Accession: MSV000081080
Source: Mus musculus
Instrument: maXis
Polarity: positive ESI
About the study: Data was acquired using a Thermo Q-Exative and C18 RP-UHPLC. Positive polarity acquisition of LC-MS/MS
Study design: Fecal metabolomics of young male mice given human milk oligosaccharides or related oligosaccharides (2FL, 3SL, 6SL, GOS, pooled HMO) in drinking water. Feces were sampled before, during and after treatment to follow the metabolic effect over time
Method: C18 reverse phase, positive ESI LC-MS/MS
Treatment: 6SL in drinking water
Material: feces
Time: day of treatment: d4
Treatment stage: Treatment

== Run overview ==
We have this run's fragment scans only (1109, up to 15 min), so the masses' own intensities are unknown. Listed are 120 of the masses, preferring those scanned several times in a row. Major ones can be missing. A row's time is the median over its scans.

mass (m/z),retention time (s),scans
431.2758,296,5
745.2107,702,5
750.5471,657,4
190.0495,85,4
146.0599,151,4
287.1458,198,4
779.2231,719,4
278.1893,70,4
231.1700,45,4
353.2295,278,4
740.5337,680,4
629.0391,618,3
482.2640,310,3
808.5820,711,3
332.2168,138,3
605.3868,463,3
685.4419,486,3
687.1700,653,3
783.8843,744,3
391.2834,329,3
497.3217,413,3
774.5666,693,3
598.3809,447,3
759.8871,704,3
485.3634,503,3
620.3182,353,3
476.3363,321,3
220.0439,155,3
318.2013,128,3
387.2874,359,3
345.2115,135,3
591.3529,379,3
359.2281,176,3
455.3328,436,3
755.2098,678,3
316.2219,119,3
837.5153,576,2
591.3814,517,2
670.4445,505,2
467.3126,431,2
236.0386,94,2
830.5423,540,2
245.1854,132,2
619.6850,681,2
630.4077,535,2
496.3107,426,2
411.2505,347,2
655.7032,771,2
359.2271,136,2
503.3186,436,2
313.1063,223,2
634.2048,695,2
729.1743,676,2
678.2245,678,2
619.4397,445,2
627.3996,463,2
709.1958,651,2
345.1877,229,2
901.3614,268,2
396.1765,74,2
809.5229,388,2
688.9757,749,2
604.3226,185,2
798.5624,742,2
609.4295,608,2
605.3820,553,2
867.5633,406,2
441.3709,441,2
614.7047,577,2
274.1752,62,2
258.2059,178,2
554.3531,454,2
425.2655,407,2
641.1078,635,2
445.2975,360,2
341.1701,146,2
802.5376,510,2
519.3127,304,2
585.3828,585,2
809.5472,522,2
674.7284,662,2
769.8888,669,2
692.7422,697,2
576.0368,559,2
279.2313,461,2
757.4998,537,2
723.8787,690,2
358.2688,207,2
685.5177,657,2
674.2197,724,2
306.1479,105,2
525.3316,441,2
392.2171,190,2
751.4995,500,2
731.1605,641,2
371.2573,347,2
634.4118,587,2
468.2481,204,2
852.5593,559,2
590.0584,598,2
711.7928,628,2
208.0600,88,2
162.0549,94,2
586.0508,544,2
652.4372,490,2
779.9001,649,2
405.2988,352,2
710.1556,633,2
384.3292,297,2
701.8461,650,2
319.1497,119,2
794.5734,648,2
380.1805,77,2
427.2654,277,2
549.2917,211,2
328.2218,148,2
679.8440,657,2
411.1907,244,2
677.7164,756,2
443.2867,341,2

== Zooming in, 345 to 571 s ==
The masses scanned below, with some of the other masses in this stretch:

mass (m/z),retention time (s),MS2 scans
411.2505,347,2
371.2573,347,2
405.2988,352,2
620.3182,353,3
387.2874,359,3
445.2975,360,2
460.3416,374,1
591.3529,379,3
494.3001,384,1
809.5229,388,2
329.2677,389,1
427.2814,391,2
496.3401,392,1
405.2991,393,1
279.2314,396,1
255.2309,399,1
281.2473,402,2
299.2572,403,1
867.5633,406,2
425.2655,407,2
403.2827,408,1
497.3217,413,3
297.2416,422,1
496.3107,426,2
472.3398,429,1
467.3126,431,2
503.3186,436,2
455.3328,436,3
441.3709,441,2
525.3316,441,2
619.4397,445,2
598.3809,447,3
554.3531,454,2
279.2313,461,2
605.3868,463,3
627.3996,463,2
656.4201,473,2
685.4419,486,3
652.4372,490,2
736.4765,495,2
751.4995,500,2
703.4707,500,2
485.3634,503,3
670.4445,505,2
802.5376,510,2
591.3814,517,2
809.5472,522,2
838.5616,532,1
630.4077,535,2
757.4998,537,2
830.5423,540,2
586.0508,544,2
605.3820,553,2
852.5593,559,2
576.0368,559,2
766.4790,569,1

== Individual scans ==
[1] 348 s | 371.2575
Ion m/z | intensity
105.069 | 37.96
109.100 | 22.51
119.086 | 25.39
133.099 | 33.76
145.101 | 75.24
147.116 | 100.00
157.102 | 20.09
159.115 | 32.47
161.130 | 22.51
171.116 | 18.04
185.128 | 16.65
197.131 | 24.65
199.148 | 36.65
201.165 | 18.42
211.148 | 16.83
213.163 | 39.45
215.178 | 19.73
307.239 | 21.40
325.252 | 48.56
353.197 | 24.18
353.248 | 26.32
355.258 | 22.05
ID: Composition C24H35O3+; not identified further. Likely class: Steroids and steroid derivatives.
Peak assignments: 353.248 C24H33O2+ (H2O lost); 325.252 C23H33O+ (CH2O2 lost); 215.178 C16H23+; 213.163 C16H21+; 211.148 C16H19+; 199.148 C15H19+; 197.131 C15H17+; 171.116 C13H15+; 157.102 C12H13+; 147.116 C11H15+; 145.101 C11H13+; 119.086 C9H11+; 109.100 C8H13+; 105.069 C8H9+

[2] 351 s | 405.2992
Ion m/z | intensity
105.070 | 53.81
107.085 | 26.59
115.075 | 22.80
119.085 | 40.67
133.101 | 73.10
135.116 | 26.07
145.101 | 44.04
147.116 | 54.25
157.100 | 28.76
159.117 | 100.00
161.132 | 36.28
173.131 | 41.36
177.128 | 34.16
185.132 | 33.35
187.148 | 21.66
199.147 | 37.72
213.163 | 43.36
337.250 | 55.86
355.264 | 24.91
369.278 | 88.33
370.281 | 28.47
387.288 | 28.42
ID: Composition C25H41O4+; not identified further. Likely class: Steroids and steroid derivatives.
Peak assignments: 387.288 C25H39O3+ (H2O lost); 369.278 C25H37O2+ (2 H2O lost); 355.264 C24H35O2+; 337.250 C24H33O+; 213.163 C16H21+; 199.147 C15H19+; 187.148 C14H19+; 185.132 C14H17+; 177.128 C12H17O+; 173.131 C13H17+; 161.132 C12H17+; 159.117 C12H15+; 157.100 C12H13+; 147.116 C11H15+; 145.101 C11H13+; 135.116 C10H15+; 133.101 C10H13+; 119.085 C9H11+; 115.075 C6H11O2+; 107.085 C8H11+; 105.070 C8H9+

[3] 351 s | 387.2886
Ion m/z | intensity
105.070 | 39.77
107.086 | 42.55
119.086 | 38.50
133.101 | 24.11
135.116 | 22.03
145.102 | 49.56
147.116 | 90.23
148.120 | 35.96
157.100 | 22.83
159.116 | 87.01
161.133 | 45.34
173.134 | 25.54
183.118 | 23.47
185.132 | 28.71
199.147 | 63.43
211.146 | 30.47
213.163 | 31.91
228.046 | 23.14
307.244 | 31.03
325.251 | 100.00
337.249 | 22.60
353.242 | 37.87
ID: Composition C25H39O3+; not identified further. Likely class: Steroids and steroid derivatives.
Peak assignments: 325.251 C23H33O+ (C2H6O2 lost); 307.244 C23H31+; 213.163 C16H21+; 211.146 C16H19+; 199.147 C15H19+; 185.132 C14H17+; 183.118 C14H15+; 161.133 C12H17+; 159.116 C12H15+; 157.100 C12H13+; 147.116 C11H15+; 145.102 C11H13+; 135.116 C10H15+; 133.101 C10H13+; 119.086 C9H11+; 107.086 C8H11+; 105.070 C8H9+

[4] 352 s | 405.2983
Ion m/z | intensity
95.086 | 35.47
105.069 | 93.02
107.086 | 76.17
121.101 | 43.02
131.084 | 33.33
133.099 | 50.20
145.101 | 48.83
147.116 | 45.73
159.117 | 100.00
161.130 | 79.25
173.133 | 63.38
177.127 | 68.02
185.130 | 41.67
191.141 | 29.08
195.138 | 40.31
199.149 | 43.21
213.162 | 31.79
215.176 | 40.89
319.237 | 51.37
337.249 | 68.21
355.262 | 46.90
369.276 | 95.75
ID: Composition C25H41O4+; not identified further.
Peak assignments: 369.276 C25H37O2+ (2 H2O lost); 355.262 C24H35O2+; 199.149 C15H19+; 195.138 C12H19O2+; 177.127 C12H17O+; 173.133 C13H17+; 159.117 C12H15+; 147.116 C11H15+; 145.101 C11H13+; 131.084 C10H11+; 121.101 C9H13+; 107.086 C8H11+; 105.069 C8H9+; 95.086 C7H11+

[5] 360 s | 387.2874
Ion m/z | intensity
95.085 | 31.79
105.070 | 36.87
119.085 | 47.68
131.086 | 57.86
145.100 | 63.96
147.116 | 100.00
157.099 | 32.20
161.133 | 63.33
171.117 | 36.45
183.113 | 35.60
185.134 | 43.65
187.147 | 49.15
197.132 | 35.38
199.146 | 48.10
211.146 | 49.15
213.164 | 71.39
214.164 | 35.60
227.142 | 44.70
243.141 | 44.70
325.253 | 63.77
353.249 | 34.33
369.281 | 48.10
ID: Ion formula probably C25H39O3+.
Peak assignments: 369.281 C25H37O2+ (H2O lost); 353.249 C24H33O2+; 325.253 C23H33O+ (C2H6O2 lost); 227.142 C16H19O+; 213.164 C16H21+; 211.146 C16H19+; 197.132 C15H17+; 187.147 C14H19+; 171.117 C13H15+; 161.133 C12H17+; 147.116 C11H15+; 145.100 C11H13+; 131.086 C10H11+; 119.085 C9H11+; 105.070 C8H9+; 95.085 C7H11+

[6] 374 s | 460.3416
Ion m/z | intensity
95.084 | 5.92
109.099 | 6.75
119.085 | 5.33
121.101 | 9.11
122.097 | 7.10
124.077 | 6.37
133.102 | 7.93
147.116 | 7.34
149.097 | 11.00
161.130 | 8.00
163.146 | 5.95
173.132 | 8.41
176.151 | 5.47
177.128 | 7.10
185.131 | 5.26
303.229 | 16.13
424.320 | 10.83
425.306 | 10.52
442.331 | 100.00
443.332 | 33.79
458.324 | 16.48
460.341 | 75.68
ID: Ion formula probably C28H46NO4+.
Peak assignments: 460.341 C28H46NO4+ (precursor); 442.331 C28H44NO3+ (H2O lost); 425.306 C28H41O3+ (H2O + NH3 lost); 424.320 C28H42NO2+ (2 H2O lost); 185.131 C14H17+; 177.128 C12H17O+; 173.132 C13H17+; 149.097 C10H13O+; 147.116 C11H15+; 133.102 C10H13+; 124.077 C7H10NO+; 122.097 C8H12N+; 121.101 C9H13+; 119.085 C9H11+; 95.084 C7H11+

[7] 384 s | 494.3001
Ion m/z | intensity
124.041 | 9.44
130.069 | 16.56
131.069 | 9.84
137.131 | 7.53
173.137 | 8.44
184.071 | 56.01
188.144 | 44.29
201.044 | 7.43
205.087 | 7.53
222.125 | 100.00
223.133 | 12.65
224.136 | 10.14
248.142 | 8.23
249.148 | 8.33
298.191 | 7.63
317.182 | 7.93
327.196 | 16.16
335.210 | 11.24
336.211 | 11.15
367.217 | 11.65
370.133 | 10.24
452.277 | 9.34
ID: Unassigned.

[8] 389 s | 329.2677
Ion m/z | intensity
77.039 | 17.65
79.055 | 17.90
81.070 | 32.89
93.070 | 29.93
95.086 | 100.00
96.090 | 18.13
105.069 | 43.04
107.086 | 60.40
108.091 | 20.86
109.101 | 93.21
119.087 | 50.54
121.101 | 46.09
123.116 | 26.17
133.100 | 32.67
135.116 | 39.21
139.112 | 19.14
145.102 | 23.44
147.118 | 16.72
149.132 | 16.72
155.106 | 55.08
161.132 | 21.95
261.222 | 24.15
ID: Likely formula C19H36O4 ([M+H]+, ion C19H37O4+).
Peak assignments: 261.222 C18H29O+; 161.132 C12H17+; 155.106 C9H15O2+; 149.132 C11H17+; 145.102 C11H13+; 139.112 C9H15O+; 135.116 C10H15+; 133.100 C10H13+; 123.116 C9H15+; 121.101 C9H13+; 119.087 C9H11+; 109.101 C8H13+; 107.086 C8H11+; 105.069 C8H9+; 95.086 C7H11+; 93.070 C7H9+; 81.070 C6H9+; 79.055 C6H7+; 77.039 C6H5+

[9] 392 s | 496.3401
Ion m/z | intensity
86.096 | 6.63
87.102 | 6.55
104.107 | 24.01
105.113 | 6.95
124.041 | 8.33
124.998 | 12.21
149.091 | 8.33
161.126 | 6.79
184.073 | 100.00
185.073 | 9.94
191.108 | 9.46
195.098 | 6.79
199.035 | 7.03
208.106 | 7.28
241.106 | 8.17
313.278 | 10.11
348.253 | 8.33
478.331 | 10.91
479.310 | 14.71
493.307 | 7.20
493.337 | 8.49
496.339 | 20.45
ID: Composition C24H51NO7P+; not identified further.
Peak assignments: 496.339 C24H51NO7P+ (precursor); 479.310 C24H48O7P+ (NH3 lost); 478.331 C24H49NO6P+ (H2O lost); 348.253 C21H34NO3+; 199.035 C5H12O6P+; 191.108 C12H15O2+; 184.073 C5H15NO4P+; 104.107 C5H14NO+; 86.096 C5H12N+

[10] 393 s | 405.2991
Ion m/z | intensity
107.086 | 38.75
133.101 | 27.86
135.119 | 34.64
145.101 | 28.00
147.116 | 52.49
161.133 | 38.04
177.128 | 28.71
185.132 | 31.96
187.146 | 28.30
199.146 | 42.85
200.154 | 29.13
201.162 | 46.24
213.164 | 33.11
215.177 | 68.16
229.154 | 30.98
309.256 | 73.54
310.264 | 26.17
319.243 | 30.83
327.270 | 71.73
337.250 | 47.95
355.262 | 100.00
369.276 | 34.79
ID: Formula C25H40O4, ion [M+H]+. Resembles methyl (3alpha)-3-hydroxy-12-oxocholan-24-oate (COC(=O)CCC(C)C1CCC2C3CCC4CC(O)CCC4(C)C3CC(=O)C12C) but not peak for peak; possibly an isomer.
Peak assignments: 369.276 C25H37O2+ (2 H2O lost); 355.262 C24H35O2+; 337.250 C24H33O+; 327.270 C23H35O+ (C2H6O3 lost); 319.243 C24H31+; 309.256 C23H33+; 213.164 C16H21+; 201.162 C15H21+; 185.132 C14H17+; 161.133 C12H17+; 147.116 C11H15+; 145.101 C11H13+; 133.101 C10H13+; 107.086 C8H11+

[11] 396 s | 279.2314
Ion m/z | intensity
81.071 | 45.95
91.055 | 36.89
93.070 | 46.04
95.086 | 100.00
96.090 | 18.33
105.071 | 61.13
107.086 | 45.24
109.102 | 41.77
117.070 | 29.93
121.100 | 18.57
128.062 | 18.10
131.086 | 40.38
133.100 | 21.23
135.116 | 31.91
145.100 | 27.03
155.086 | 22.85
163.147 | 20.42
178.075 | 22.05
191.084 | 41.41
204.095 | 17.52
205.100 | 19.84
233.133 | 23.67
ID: Composition C18H31O2+; not identified further.
Peak assignments: 163.147 C12H19+; 135.116 C10H15+; 133.100 C10H13+; 131.086 C10H11+; 121.100 C9H13+; 117.070 C9H9+; 109.102 C8H13+; 107.086 C8H11+; 105.071 C8H9+; 95.086 C7H11+; 93.070 C7H9+; 91.055 C7H7+; 81.071 C6H9+

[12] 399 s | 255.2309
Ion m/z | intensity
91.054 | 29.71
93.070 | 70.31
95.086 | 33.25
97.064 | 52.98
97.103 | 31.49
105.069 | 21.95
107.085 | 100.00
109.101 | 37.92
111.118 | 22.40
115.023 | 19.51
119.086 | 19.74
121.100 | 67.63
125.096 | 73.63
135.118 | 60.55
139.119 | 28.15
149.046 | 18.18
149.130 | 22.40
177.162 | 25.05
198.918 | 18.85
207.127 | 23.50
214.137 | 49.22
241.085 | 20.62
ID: Composition C16H31O2+; not identified further.
Peak assignments: 135.118 C10H15+; 125.096 C8H13O+; 121.100 C9H13+; 119.086 C9H11+; 111.118 C8H15+; 109.101 C8H13+; 107.085 C8H11+; 105.069 C8H9+; 97.064 C6H9O+; 95.086 C7H11+; 93.070 C7H9+; 91.054 C7H7+

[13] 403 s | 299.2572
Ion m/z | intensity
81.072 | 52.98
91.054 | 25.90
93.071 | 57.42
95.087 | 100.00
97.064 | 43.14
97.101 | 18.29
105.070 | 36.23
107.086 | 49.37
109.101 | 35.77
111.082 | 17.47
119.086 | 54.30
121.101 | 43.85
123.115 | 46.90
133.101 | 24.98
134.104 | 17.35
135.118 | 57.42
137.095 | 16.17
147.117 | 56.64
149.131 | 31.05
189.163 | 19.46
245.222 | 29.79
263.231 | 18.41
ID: Composition C18H35O3+; not identified further.
Peak assignments: 149.131 C11H17+; 147.117 C11H15+; 137.095 C9H13O+; 135.118 C10H15+; 133.101 C10H13+; 121.101 C9H13+; 119.086 C9H11+; 109.101 C8H13+; 107.086 C8H11+; 105.070 C8H9+; 97.101 C7H13+; 97.064 C6H9O+; 95.087 C7H11+; 93.071 C7H9+; 91.054 C7H7+

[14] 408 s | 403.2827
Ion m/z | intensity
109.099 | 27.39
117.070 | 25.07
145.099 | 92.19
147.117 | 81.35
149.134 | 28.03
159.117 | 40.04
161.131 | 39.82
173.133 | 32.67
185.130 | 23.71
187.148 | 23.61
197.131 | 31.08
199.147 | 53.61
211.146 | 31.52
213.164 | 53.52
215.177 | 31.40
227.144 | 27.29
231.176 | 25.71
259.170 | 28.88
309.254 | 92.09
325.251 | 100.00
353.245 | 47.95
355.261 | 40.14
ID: Composition C25H39O4+; not identified further. Likely class: Steroids and steroid derivatives.
Peak assignments: 355.261 C24H35O2+ (CH4O2 lost); 353.245 C24H33O2+; 325.251 C23H33O+ (C2H6O3 lost); 259.170 C17H23O2+; 231.176 C16H23O+; 227.144 C16H19O+; 213.164 C16H21+; 199.147 C15H19+; 197.131 C15H17+; 187.148 C14H19+; 173.133 C13H17+; 159.117 C12H15+; 149.134 C11H17+; 147.117 C11H15+; 117.070 C9H9+

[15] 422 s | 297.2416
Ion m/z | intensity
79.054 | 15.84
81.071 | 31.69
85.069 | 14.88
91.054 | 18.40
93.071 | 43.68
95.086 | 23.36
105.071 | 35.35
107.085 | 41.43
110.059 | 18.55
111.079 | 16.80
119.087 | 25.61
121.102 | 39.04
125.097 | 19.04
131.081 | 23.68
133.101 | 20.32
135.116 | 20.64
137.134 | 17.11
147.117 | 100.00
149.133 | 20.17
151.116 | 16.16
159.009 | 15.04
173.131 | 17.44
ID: Composition C18H33O3+; not identified further.
Peak assignments: 149.133 C11H17+; 147.117 C11H15+; 137.134 C10H17+; 135.116 C10H15+; 133.101 C10H13+; 125.097 C8H13O+; 121.102 C9H13+; 119.087 C9H11+; 107.085 C8H11+; 105.071 C8H9+; 95.086 C7H11+; 93.071 C7H9+; 91.054 C7H7+; 81.071 C6H9+; 79.054 C6H7+

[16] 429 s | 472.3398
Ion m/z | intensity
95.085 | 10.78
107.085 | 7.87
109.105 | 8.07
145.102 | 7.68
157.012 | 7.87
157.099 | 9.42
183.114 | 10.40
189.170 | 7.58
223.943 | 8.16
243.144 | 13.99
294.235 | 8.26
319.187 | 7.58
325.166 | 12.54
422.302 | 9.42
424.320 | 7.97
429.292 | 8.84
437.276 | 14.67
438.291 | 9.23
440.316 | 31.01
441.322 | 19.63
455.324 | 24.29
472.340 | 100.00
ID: Fragments with one fitting formula: 145.102 C11H13+.

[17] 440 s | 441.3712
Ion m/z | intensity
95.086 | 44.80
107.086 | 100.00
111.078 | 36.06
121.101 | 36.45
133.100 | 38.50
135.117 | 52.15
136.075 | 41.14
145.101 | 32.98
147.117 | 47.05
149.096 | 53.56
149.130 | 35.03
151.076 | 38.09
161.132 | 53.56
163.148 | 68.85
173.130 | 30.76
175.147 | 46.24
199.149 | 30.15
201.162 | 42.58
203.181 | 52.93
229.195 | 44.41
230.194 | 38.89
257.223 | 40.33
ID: Composition C30H49O2+; not identified further.
Peak assignments: 229.195 C17H25+; 199.149 C15H19+; 175.147 C13H19+; 163.148 C12H19+; 161.132 C12H17+; 151.076 C9H11O2+; 149.096 C10H13O+; 147.117 C11H15+; 145.101 C11H13+; 135.117 C10H15+; 133.100 C10H13+; 121.101 C9H13+; 107.086 C8H11+; 95.086 C7H11+

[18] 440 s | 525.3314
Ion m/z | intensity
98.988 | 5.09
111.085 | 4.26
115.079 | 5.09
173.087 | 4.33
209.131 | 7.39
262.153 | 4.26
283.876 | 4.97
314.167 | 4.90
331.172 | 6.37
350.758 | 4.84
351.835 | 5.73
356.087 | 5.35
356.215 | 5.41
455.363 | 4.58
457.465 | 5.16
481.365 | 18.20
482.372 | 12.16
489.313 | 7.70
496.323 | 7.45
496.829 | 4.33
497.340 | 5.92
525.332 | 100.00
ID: Neutral losses: 2 H2O to 489.313.

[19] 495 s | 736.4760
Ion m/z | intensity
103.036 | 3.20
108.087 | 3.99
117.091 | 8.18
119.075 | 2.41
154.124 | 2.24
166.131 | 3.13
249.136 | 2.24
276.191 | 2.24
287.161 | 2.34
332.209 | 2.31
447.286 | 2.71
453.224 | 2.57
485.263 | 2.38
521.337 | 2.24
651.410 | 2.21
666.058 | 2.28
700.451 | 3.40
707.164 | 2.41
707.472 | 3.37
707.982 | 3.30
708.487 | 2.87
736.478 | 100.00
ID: Neutral losses: 2 H2O to 700.451. Fragments with one fitting formula: 154.124 C9H16NO+.

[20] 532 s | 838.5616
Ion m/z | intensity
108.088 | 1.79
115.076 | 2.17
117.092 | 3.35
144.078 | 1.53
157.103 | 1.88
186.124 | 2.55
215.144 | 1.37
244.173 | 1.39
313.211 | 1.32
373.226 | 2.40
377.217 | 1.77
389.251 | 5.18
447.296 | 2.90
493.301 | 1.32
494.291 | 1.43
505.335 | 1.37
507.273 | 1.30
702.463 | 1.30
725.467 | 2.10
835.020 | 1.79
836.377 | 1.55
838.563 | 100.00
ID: Fragments with one fitting formula: 117.092 C6H13O2+, 115.076 C6H11O2+.

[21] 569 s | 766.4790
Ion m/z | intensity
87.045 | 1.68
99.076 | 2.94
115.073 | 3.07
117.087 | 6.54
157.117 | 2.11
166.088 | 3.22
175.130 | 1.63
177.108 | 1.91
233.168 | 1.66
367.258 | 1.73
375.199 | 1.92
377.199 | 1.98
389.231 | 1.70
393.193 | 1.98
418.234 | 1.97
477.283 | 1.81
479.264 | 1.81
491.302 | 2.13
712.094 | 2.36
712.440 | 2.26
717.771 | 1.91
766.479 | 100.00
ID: Fragments with one fitting formula: 87.045 C4H7O2+.

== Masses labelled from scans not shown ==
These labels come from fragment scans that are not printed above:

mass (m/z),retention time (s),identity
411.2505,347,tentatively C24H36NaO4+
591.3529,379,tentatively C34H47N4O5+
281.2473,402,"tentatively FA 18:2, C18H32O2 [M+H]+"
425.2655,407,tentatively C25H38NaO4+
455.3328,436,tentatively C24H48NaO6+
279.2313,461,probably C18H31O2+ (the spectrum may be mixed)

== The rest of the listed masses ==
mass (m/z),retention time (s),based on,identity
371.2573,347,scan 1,C24H35O3+
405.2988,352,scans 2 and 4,C25H41O4+
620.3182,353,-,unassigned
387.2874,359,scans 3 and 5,C25H39O3+
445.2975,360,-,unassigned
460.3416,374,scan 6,tentatively C28H46NO4+
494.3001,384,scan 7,unassigned
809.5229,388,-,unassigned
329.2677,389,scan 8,probably C19H36O4 [M+H]+
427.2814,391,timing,probably [M+Na]+ of the molecule that gives 405.2991 (C25H40O4)
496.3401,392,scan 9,C24H51NO7P+
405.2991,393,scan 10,"tentatively methyl (3alpha)-3-hydroxy-12-oxocholan-24-oate or an isomer, C25H40O4 [M+H]+"
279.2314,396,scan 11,C18H31O2+
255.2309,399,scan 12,C16H31O2+
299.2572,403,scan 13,C18H35O3+
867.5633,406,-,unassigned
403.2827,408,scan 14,C25H39O4+
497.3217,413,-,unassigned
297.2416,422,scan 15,C18H33O3+
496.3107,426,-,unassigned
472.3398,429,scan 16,unassigned
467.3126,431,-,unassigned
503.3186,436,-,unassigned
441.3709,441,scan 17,C30H49O2+
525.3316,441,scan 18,unassigned
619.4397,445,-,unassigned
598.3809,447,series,"probably an ethoxylated polymer, in a series with steps of C2H4O"
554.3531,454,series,"probably an ethoxylated polymer, in a series with steps of C2H4O"
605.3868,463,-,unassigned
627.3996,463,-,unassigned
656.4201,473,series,"probably an ethoxylated polymer, in a series with steps of C2H4O"
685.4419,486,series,"probably an ethoxylated polymer, in a series with steps of C2H4O"
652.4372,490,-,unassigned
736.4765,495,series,"probably an ethoxylated polymer, in a series with steps of C2H4O"
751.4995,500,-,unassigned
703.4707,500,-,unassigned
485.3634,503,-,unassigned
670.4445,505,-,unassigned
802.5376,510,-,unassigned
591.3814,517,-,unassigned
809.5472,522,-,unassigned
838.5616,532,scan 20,unassigned
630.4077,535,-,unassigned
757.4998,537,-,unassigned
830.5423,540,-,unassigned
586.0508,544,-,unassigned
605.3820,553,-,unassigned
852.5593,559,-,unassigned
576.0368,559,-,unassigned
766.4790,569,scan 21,unassigned

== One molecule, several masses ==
- At 393 s, 2 masses probably come from one molecule, tentatively methyl (3alpha)-3-hydroxy-12-oxocholan-24-oate or an isomer (C25H40O4): 405.2991 [M+H]+ and 427.2814 [M+Na]+.